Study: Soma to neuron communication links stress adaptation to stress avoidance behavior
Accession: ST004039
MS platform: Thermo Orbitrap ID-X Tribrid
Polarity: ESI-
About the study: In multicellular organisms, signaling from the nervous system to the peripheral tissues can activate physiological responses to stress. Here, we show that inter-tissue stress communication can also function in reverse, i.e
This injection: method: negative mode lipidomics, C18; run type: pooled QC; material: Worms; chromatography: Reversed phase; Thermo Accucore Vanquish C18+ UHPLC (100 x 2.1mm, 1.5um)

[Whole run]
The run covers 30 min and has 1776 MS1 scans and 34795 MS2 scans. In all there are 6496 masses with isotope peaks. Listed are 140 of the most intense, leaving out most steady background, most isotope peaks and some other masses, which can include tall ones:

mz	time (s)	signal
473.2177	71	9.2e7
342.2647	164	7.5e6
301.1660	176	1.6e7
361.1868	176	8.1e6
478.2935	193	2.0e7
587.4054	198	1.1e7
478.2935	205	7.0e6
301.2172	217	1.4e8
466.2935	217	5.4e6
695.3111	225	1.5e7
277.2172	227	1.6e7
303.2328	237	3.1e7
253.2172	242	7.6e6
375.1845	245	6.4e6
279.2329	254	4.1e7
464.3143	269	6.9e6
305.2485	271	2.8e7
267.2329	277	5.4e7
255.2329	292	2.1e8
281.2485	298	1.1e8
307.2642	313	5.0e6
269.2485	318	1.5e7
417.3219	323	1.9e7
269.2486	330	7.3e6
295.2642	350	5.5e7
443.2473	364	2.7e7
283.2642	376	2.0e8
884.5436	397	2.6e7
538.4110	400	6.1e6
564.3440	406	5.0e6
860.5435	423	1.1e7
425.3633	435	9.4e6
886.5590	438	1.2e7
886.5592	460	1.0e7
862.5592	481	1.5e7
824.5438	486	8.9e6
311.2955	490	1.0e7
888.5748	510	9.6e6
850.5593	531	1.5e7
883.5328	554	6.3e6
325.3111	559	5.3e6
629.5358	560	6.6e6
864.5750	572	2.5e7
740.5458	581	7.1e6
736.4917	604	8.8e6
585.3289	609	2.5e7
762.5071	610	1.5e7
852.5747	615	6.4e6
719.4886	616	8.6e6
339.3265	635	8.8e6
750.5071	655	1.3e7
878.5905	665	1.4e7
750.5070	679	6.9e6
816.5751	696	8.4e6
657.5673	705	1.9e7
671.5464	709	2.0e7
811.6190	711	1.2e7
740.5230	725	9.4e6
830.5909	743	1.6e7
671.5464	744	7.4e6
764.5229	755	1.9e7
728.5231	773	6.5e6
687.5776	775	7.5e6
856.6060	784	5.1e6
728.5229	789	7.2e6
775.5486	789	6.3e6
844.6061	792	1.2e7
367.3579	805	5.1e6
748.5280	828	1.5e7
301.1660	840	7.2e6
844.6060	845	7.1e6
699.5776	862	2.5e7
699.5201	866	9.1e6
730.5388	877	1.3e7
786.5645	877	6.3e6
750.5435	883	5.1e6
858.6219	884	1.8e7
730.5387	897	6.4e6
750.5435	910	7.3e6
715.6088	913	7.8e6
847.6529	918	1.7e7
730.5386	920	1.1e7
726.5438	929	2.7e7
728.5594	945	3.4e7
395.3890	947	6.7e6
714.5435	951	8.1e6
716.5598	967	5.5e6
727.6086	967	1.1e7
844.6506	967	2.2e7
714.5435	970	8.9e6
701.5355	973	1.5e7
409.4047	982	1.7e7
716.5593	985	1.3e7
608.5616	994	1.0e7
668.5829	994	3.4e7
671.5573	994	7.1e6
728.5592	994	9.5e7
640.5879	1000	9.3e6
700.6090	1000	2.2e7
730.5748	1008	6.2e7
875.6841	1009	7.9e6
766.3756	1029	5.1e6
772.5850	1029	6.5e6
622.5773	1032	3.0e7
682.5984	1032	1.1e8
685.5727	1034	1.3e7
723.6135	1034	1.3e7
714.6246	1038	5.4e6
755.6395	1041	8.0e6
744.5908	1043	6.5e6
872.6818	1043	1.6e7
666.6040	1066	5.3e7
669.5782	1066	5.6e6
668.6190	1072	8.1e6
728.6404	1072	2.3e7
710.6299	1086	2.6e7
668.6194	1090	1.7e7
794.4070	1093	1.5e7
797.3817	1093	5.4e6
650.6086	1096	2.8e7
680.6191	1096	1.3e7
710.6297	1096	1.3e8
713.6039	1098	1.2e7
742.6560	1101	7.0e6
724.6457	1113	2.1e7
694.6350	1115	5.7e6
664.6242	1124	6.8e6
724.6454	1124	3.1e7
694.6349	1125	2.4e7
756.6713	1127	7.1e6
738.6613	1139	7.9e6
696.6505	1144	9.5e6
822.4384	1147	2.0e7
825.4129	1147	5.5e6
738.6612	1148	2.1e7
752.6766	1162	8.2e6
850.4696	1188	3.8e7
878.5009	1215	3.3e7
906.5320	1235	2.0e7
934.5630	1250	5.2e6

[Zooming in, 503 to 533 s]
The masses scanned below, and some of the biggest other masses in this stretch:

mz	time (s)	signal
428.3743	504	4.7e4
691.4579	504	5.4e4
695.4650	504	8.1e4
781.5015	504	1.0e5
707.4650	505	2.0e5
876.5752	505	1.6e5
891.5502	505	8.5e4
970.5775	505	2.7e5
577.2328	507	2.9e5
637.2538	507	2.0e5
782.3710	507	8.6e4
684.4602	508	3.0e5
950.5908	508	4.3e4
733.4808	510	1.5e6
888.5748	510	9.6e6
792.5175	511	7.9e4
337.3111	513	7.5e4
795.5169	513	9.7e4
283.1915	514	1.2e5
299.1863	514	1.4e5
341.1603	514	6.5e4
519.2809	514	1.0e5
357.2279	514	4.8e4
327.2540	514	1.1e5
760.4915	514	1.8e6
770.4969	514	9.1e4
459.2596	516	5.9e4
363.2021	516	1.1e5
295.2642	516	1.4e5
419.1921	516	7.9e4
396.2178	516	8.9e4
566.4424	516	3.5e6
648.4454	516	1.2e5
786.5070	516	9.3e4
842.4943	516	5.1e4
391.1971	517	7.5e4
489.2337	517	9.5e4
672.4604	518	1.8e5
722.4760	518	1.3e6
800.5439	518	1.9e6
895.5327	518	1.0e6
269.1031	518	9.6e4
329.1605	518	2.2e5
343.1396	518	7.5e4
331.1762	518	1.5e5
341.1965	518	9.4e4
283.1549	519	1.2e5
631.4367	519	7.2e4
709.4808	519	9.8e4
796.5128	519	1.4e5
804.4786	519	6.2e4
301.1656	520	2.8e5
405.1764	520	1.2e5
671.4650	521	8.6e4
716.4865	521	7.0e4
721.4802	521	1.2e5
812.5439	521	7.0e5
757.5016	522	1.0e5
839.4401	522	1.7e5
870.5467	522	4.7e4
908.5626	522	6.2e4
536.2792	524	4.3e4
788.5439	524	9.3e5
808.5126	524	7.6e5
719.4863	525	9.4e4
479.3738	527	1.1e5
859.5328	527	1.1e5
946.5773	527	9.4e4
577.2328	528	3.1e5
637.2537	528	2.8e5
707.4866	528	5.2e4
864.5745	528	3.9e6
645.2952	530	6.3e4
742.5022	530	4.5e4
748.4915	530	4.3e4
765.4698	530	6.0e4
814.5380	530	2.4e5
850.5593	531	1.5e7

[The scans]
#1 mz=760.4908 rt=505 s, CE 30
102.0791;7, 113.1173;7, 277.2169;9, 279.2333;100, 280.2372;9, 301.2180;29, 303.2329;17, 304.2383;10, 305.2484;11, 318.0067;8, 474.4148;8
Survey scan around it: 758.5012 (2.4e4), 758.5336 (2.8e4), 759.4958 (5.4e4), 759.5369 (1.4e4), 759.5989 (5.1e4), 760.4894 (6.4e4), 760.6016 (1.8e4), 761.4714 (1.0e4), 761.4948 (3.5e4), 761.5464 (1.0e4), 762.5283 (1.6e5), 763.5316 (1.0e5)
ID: [M-H]- of PE 38:7, C43H72NO8P. (p = 0.96).
Peak assignments: 277.2169 C18H29O2-; 279.2333 C18H31O2-; 301.2180 C20H29O2-; 303.2329 C20H31O2-; 305.2484 C20H33O2-

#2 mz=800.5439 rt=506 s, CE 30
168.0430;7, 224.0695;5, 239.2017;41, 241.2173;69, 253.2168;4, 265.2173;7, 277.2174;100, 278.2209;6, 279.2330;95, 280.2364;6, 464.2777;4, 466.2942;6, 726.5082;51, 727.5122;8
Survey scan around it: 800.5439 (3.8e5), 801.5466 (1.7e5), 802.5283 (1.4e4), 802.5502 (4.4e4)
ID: Level 3: PC 33:3 | C41H76NO8P | [M+CH3COO]-.
Peak assignments: 168.0430 C4H11NO4P-; 224.0695 C7H15NO5P-; 239.2017 C15H27O2-; 241.2173 C15H29O2-; 253.2168 C16H29O2-; 265.2173 C17H29O2-; 277.2174 C18H29O2-; 279.2330 C18H31O2-; 464.2777 C22H43NO7P-; 466.2942 C22H45NO7P-; 726.5082 C40H73NO8P- (C3H6O2 lost)

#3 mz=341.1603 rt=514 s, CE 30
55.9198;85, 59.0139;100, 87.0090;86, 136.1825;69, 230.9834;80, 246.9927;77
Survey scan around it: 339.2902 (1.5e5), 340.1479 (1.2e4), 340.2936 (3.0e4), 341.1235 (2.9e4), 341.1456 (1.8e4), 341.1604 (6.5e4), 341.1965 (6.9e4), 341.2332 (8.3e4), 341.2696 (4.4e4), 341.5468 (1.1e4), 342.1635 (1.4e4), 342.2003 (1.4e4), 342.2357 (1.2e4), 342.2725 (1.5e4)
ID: Tentative composition C17H25O7-. This scan alone may not settle the call. The spectrum may be mixed.

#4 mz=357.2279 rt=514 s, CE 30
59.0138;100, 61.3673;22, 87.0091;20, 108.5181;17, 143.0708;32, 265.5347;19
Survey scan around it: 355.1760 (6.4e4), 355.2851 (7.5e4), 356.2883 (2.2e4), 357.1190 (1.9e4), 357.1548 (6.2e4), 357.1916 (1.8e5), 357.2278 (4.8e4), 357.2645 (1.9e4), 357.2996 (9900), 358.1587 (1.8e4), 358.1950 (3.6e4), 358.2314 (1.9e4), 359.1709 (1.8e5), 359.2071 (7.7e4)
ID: Tentative composition C19H33O6-. (p = 0.64) The spectrum may be mixed.
Peak assignments: 59.0138 C2H3O2-; 87.0091 C3H3O3-; 143.0708 C7H11O3-

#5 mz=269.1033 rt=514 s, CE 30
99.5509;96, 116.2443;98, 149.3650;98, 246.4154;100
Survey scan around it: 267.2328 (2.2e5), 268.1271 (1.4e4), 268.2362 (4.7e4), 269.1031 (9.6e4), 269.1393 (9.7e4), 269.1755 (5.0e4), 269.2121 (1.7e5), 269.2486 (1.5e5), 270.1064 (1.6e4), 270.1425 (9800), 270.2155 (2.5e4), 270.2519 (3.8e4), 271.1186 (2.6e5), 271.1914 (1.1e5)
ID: Tentative composition C13H17O6-. This scan alone may not settle the call. The spectrum may be mixed.

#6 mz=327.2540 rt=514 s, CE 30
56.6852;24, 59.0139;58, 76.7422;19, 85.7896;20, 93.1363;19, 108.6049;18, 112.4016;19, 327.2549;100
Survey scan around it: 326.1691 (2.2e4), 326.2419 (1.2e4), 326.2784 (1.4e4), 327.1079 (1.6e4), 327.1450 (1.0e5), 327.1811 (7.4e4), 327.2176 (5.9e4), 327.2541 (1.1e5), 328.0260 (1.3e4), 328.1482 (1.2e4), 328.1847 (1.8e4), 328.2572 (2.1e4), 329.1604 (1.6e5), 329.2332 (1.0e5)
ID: Ion formula C19H35O4-; adduct and structure open. This scan alone may not settle the call. The spectrum may be mixed.

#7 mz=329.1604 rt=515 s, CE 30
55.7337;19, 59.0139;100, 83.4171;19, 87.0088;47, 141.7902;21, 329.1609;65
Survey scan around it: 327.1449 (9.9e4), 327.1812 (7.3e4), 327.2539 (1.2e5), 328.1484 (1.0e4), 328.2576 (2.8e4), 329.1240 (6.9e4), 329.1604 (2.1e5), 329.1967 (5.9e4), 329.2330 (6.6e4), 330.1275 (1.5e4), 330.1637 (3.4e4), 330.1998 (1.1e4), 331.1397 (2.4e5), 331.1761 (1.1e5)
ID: Tentative composition C16H25O7-. (p = 0.69).
Peak assignments: 59.0139 C2H3O2-; 87.0088 C3H3O3-; 329.1609 C16H25O7- precursor

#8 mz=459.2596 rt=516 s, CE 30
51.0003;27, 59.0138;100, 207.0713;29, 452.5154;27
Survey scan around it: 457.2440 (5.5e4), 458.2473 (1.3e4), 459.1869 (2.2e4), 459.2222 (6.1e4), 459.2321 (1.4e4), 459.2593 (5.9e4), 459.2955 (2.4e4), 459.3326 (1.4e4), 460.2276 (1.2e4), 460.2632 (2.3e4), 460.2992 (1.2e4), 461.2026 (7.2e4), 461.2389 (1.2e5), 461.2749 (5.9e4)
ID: Tentative composition C23H39O9-. This scan alone may not settle the call. (p = 0.73) The spectrum may be mixed.
Peak assignments: 59.0138 C2H3O2-

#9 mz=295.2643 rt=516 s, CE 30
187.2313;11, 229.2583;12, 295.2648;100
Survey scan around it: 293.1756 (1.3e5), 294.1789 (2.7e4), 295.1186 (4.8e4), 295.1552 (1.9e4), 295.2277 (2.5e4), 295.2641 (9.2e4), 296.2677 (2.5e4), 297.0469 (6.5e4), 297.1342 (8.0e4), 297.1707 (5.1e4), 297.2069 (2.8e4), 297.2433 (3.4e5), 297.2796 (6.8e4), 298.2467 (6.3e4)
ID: Ion formula C19H35O2-; adduct and structure open. May be an in-source fragment. The spectrum may be mixed.

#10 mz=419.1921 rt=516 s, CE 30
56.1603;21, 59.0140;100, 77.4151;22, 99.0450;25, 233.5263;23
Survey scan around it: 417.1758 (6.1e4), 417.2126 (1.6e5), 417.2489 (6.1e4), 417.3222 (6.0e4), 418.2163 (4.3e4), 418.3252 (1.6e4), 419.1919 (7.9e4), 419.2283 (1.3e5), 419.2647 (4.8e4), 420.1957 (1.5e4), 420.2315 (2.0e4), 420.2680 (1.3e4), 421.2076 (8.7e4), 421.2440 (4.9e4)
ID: Ion formula C19H31O10-; adduct and structure open. This scan alone may not settle the call. (p = 0.92) The spectrum may be mixed.
Peak assignments: 59.0140 C2H3O2-; 99.0450 C5H7O2-

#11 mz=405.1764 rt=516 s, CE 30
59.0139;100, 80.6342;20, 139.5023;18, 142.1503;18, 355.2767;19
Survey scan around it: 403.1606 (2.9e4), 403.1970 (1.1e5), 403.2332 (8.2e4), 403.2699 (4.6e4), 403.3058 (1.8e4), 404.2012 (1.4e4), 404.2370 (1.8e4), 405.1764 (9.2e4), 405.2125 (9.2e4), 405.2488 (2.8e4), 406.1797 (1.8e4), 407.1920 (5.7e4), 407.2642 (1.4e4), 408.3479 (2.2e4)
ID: Tentative composition C18H29O10-. (p = 0.86) The spectrum may be mixed.
Peak assignments: 59.0139 C2H3O2-

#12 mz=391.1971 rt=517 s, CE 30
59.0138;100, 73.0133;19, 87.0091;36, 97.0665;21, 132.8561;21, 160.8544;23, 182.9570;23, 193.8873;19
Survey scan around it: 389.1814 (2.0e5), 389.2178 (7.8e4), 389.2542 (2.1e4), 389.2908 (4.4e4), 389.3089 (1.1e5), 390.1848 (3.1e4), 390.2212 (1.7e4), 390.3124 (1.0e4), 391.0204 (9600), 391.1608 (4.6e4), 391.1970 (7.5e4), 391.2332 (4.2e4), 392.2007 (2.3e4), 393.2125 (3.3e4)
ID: Tentative composition C18H31O9-. This scan alone may not settle the call. (p = 0.84) The spectrum may be mixed.
Peak assignments: 59.0138 C2H3O2-; 87.0091 C3H3O3-; 97.0665 C6H9O-

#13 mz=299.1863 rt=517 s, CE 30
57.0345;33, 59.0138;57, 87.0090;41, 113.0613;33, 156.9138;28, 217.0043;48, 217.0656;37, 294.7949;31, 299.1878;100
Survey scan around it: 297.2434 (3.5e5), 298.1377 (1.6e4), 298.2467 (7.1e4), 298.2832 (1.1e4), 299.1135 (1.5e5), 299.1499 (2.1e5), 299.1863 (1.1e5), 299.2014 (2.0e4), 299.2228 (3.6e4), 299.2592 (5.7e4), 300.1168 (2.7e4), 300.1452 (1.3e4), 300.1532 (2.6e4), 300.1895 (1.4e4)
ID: Tentative composition C16H27O5-. This scan alone may not settle the call. (p = 0.88) The spectrum may be mixed.
Peak assignments: 57.0345 C3H5O-; 59.0138 C2H3O2-; 87.0090 C3H3O3-; 113.0613 C6H9O2-; 299.1878 C16H27O5- precursor

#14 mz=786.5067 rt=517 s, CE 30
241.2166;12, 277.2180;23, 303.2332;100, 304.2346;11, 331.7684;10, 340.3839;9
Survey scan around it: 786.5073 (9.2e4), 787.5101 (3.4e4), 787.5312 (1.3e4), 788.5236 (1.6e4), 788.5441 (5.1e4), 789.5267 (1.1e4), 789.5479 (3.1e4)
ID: Likely formula C45H74NO8P ([M-H]-, ion C45H73NO8P-). (p = 0.96).
Peak assignments: 241.2166 C15H29O2-; 277.2180 C18H29O2-; 303.2332 C20H31O2-

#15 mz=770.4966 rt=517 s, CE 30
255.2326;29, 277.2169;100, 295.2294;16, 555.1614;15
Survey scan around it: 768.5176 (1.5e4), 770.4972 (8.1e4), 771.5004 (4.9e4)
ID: Probably PE 36:4;O2, C41H74NO10P, as [M-H]-. (p = 0.72).
Peak assignments: 255.2326 C16H31O2-; 277.2169 C18H29O2-

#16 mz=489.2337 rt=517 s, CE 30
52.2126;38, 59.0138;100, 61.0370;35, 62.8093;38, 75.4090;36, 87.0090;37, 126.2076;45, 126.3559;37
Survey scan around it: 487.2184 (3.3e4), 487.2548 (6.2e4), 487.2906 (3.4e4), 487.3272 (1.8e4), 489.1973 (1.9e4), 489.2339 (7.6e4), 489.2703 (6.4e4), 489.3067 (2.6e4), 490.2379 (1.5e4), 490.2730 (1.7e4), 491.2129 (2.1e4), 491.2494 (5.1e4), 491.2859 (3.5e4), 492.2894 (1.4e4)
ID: Tentative composition C23H37O11-. This ion alone may not settle the call. Much of the strong signal is not assigned to this ion. The spectrum may be mixed.

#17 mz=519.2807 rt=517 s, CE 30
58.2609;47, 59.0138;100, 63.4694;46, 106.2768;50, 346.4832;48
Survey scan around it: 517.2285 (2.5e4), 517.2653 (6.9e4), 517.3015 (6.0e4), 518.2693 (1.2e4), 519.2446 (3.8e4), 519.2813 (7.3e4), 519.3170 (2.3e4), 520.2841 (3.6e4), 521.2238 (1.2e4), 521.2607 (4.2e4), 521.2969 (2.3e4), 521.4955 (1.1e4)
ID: Tentative composition C25H43O11-. This scan alone may not settle the call. Much of the strong signal is not assigned to this ion.

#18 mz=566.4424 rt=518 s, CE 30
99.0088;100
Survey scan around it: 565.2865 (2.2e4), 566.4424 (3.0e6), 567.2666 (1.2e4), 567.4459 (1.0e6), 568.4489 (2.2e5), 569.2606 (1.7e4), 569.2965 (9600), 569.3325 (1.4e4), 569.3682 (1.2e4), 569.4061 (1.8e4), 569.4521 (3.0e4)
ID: Tentative composition C33H60NO6-. This scan alone may not settle the call. (p = 0.71).
Peak assignments: 99.0088 C4H3O3-

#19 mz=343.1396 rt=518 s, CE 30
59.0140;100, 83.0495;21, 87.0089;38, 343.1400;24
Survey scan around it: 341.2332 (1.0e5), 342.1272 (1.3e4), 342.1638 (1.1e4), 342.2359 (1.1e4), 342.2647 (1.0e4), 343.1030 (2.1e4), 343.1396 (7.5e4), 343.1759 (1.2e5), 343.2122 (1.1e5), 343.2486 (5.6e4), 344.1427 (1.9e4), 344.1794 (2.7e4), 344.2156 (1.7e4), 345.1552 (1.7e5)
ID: Tentative composition C16H23O8-. This scan alone may not settle the call. (p = 0.89) The spectrum may be mixed.
Peak assignments: 59.0140 C2H3O2-; 83.0495 C5H7O-; 87.0089 C3H3O3-; 343.1400 C16H23O8- precursor

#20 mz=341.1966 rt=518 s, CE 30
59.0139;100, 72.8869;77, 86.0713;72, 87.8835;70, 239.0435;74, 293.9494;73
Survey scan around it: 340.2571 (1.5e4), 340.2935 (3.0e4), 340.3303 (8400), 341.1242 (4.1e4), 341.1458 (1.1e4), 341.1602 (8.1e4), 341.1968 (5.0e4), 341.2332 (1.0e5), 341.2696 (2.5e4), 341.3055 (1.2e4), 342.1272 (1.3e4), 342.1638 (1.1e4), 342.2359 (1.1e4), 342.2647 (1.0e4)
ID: Tentative composition C18H29O6-. The spectrum may be mixed.

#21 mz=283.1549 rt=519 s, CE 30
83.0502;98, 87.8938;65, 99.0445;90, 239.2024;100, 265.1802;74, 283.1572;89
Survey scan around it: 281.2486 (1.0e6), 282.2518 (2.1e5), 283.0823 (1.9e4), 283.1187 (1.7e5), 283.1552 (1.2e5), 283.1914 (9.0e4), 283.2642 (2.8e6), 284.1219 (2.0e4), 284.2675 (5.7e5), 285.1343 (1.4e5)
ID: Tentative composition C15H23O5-. The spectrum may be mixed.

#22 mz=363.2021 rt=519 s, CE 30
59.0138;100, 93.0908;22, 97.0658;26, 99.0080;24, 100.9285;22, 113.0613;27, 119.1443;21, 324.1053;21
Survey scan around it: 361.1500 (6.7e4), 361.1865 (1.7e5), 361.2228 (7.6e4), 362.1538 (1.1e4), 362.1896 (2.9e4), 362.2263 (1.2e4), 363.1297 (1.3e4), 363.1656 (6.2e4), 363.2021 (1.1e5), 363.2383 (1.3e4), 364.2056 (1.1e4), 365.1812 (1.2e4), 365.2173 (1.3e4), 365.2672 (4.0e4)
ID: Tentative composition C17H31O8-. (p = 0.59).
Peak assignments: 59.0138 C2H3O2-; 97.0658 C6H9O-; 99.0080 C4H3O3-; 113.0613 C6H9O2-

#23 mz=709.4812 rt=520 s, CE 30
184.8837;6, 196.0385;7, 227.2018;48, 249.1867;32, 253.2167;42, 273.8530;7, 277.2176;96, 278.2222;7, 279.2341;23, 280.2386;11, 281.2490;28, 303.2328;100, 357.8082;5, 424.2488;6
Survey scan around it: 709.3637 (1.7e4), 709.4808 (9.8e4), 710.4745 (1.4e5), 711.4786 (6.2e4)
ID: Likely formula C40H71O8P ([M-H]-, ion C40H70O8P-). (p = 0.97). Class: Glycerophospholipids.
Structure candidates for C40H71O8P [M-H]-, most likely first: CCC=CCC=CCC=CCCCCCCCC(=O)OC(COC(=O)CCCCCCCC=CCCCCCCCC)COP(=O)(O)OC (0.10); CCC=CCC=CCC=CCCCCCCCC(=O)OC(COC(=O)CCCCCCCC=CCCCCCCC)COP(=O)(O)OCC (0.03); not listed (0.87)
Peak assignments: 227.2018 C14H27O2-; 249.1867 C16H25O2-; 253.2167 C16H29O2-; 277.2176 C18H29O2-; 281.2490 C18H33O2-; 303.2328 C20H31O2-

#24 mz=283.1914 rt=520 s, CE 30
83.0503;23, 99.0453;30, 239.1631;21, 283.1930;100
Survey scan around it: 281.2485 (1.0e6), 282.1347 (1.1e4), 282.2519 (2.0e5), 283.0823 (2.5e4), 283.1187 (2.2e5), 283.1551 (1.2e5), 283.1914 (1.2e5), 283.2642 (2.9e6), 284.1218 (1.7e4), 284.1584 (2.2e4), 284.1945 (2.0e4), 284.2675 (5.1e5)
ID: Tentative composition C16H27O4-. (p = 0.89) The spectrum may be mixed.
Peak assignments: 83.0503 C5H7O-; 99.0453 C5H7O2-; 283.1930 C16H27O4- precursor

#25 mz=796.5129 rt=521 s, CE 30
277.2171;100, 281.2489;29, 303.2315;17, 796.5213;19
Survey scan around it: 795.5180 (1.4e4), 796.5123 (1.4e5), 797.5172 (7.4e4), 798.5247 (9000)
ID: A weak lead: PS 37:4, C43H76NO10P, [M-H]-. (p = 0.65).
Peak assignments: 277.2171 C18H29O2-; 281.2489 C18H33O2-; 796.5213 C43H75NO10P- precursor

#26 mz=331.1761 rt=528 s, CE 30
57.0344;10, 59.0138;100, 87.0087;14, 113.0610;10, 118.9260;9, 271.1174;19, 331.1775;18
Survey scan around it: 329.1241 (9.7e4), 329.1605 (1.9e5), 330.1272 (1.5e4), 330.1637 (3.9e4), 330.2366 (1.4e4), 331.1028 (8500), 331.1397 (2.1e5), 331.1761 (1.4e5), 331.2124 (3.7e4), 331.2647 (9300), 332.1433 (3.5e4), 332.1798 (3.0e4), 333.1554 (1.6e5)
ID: Ion formula C16H27O7-; adduct and structure open. (p = 0.98).
Peak assignments: 57.0344 C3H5O-; 59.0138 C2H3O2-; 87.0087 C3H3O3-; 113.0610 C6H9O2-; 331.1775 C16H27O7- precursor

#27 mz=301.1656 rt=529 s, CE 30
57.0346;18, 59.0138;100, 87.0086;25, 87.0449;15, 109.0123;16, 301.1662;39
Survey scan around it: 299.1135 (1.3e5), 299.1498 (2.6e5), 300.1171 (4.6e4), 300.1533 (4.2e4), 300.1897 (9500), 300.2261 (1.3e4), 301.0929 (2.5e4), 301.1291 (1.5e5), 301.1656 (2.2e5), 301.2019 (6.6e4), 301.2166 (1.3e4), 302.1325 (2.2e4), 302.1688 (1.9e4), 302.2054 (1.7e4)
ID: Ion formula C15H25O6-; adduct and structure open. (p = 0.97).
Peak assignments: 57.0346 C3H5O-; 59.0138 C2H3O2-; 87.0086 C3H3O3-; 87.0449 C4H7O2-; 301.1662 C15H25O6- precursor

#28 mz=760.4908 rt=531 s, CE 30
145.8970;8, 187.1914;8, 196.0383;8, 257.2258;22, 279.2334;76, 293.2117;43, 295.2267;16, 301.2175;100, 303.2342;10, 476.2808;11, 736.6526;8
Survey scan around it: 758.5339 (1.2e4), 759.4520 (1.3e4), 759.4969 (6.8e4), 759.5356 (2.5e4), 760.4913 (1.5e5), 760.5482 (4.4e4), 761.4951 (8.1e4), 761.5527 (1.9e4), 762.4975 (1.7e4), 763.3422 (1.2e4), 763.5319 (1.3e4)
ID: Fragments are those of a phosphatidylethanolamine. Mass fits PE 18:2_20:5, C43H72NO8P, as [M-H]-.
Peak assignments: 196.0383 C5H11NO5P-; 279.2334 C18H31O2-; 293.2117 C18H29O3-; 301.2175 C20H29O2-

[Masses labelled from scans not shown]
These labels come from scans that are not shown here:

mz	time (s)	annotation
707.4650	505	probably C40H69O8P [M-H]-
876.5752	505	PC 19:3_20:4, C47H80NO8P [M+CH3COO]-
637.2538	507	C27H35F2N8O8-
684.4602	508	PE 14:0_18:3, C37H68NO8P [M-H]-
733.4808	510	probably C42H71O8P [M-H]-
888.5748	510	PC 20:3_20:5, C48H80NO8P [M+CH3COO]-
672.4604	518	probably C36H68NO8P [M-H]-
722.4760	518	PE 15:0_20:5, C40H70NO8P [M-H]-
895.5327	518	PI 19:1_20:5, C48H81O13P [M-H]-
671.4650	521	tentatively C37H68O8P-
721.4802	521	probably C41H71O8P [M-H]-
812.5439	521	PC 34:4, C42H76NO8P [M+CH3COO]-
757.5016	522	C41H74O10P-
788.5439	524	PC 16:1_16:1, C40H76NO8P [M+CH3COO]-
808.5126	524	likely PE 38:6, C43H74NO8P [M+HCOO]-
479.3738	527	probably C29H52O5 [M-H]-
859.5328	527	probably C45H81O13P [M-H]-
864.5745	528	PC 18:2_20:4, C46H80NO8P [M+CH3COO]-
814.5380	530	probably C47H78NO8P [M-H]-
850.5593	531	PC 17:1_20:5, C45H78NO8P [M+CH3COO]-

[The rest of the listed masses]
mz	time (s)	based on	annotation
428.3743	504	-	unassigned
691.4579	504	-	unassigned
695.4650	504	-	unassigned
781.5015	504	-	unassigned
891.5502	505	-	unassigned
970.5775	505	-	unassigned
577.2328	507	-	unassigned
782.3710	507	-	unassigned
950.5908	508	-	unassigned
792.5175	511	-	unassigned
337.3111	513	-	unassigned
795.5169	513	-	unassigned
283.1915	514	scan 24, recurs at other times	tentatively C16H27O4- (the spectrum may be mixed) (perhaps background, or a peak's tail)
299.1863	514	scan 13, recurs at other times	tentatively C16H27O5- (the spectrum may be mixed) (perhaps background, or a peak's tail)
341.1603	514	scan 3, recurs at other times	tentatively C17H25O7- (the spectrum may be mixed) (perhaps background, or a peak's tail)
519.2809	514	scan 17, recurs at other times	tentatively C25H43O11- (the spectrum may be mixed) (perhaps background, or a peak's tail)
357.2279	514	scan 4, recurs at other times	tentatively C19H33O6- (the spectrum may be mixed) (perhaps background, or a peak's tail)
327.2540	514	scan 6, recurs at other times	probably C19H35O4- (the spectrum may be mixed) (perhaps background, or a peak's tail)
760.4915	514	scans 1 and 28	PE 38:7, C43H72NO8P [M-H]-
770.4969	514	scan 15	likely PE 36:4;O2, C41H74NO10P [M-H]-
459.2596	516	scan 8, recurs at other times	tentatively C23H39O9- (the spectrum may be mixed) (perhaps background, or a peak's tail)
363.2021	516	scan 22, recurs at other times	tentatively C17H31O8- (perhaps background, or a peak's tail)
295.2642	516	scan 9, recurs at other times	probably C19H35O2- (the spectrum may be mixed) (perhaps background, or a peak's tail)
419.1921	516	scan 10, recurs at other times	probably C19H31O10- (the spectrum may be mixed) (perhaps background, or a peak's tail)
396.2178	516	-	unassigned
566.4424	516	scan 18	tentatively C33H60NO6-
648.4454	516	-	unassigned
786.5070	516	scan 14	probably C45H74NO8P [M-H]-
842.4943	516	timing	probably [M-H+CH3COONa]- of the molecule that gives 760.4915 (PE 38:7)
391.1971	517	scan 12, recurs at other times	tentatively C18H31O9- (the spectrum may be mixed) (perhaps background, or a peak's tail)
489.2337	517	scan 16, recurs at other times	tentatively C23H37O11- (the spectrum may be mixed) (perhaps background, or a peak's tail)
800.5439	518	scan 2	PC 33:3, C41H76NO8P [M+CH3COO]-
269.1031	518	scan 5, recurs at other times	tentatively C13H17O6- (the spectrum may be mixed) (perhaps background, or a peak's tail)
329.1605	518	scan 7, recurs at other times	tentatively C16H25O7- (perhaps background, or a peak's tail)
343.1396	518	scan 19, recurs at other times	tentatively C16H23O8- (the spectrum may be mixed) (perhaps background, or a peak's tail)
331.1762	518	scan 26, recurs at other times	C16H27O7- (perhaps background, or a peak's tail)
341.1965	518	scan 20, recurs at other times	tentatively C18H29O6- (the spectrum may be mixed) (perhaps background, or a peak's tail)
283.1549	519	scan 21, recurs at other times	tentatively C15H23O5- (the spectrum may be mixed) (perhaps background, or a peak's tail)
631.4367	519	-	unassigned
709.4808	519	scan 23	probably C40H71O8P [M-H]-
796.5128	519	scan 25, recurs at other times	tentatively PS 37:4, C43H76NO10P [M-H]- (perhaps background, or a peak's tail)
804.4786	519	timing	probably [M-H+CH3COONa]- of the molecule that gives 722.4760 (PE 15:0_20:5)
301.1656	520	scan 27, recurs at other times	C15H25O6- (perhaps background, or a peak's tail)
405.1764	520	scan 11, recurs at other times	tentatively C18H29O10- (the spectrum may be mixed) (perhaps background, or a peak's tail)
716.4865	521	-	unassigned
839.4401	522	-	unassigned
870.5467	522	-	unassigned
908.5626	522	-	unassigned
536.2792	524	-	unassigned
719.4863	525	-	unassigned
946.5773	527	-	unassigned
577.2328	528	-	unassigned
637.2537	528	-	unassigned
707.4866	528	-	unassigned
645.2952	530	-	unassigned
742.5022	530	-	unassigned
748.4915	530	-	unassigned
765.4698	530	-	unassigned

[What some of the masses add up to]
- At 514 s, 2 masses probably come from one molecule, PE 38:7 (C43H72NO8P): 760.4915 [M-H]- and 842.4943 [M-H+CH3COONa]-.
- At 518 s, 2 masses probably come from one molecule, PE 15:0_20:5 (C40H70NO8P): 722.4760 [M-H]- and 804.4786 [M-H+CH3COONa]-.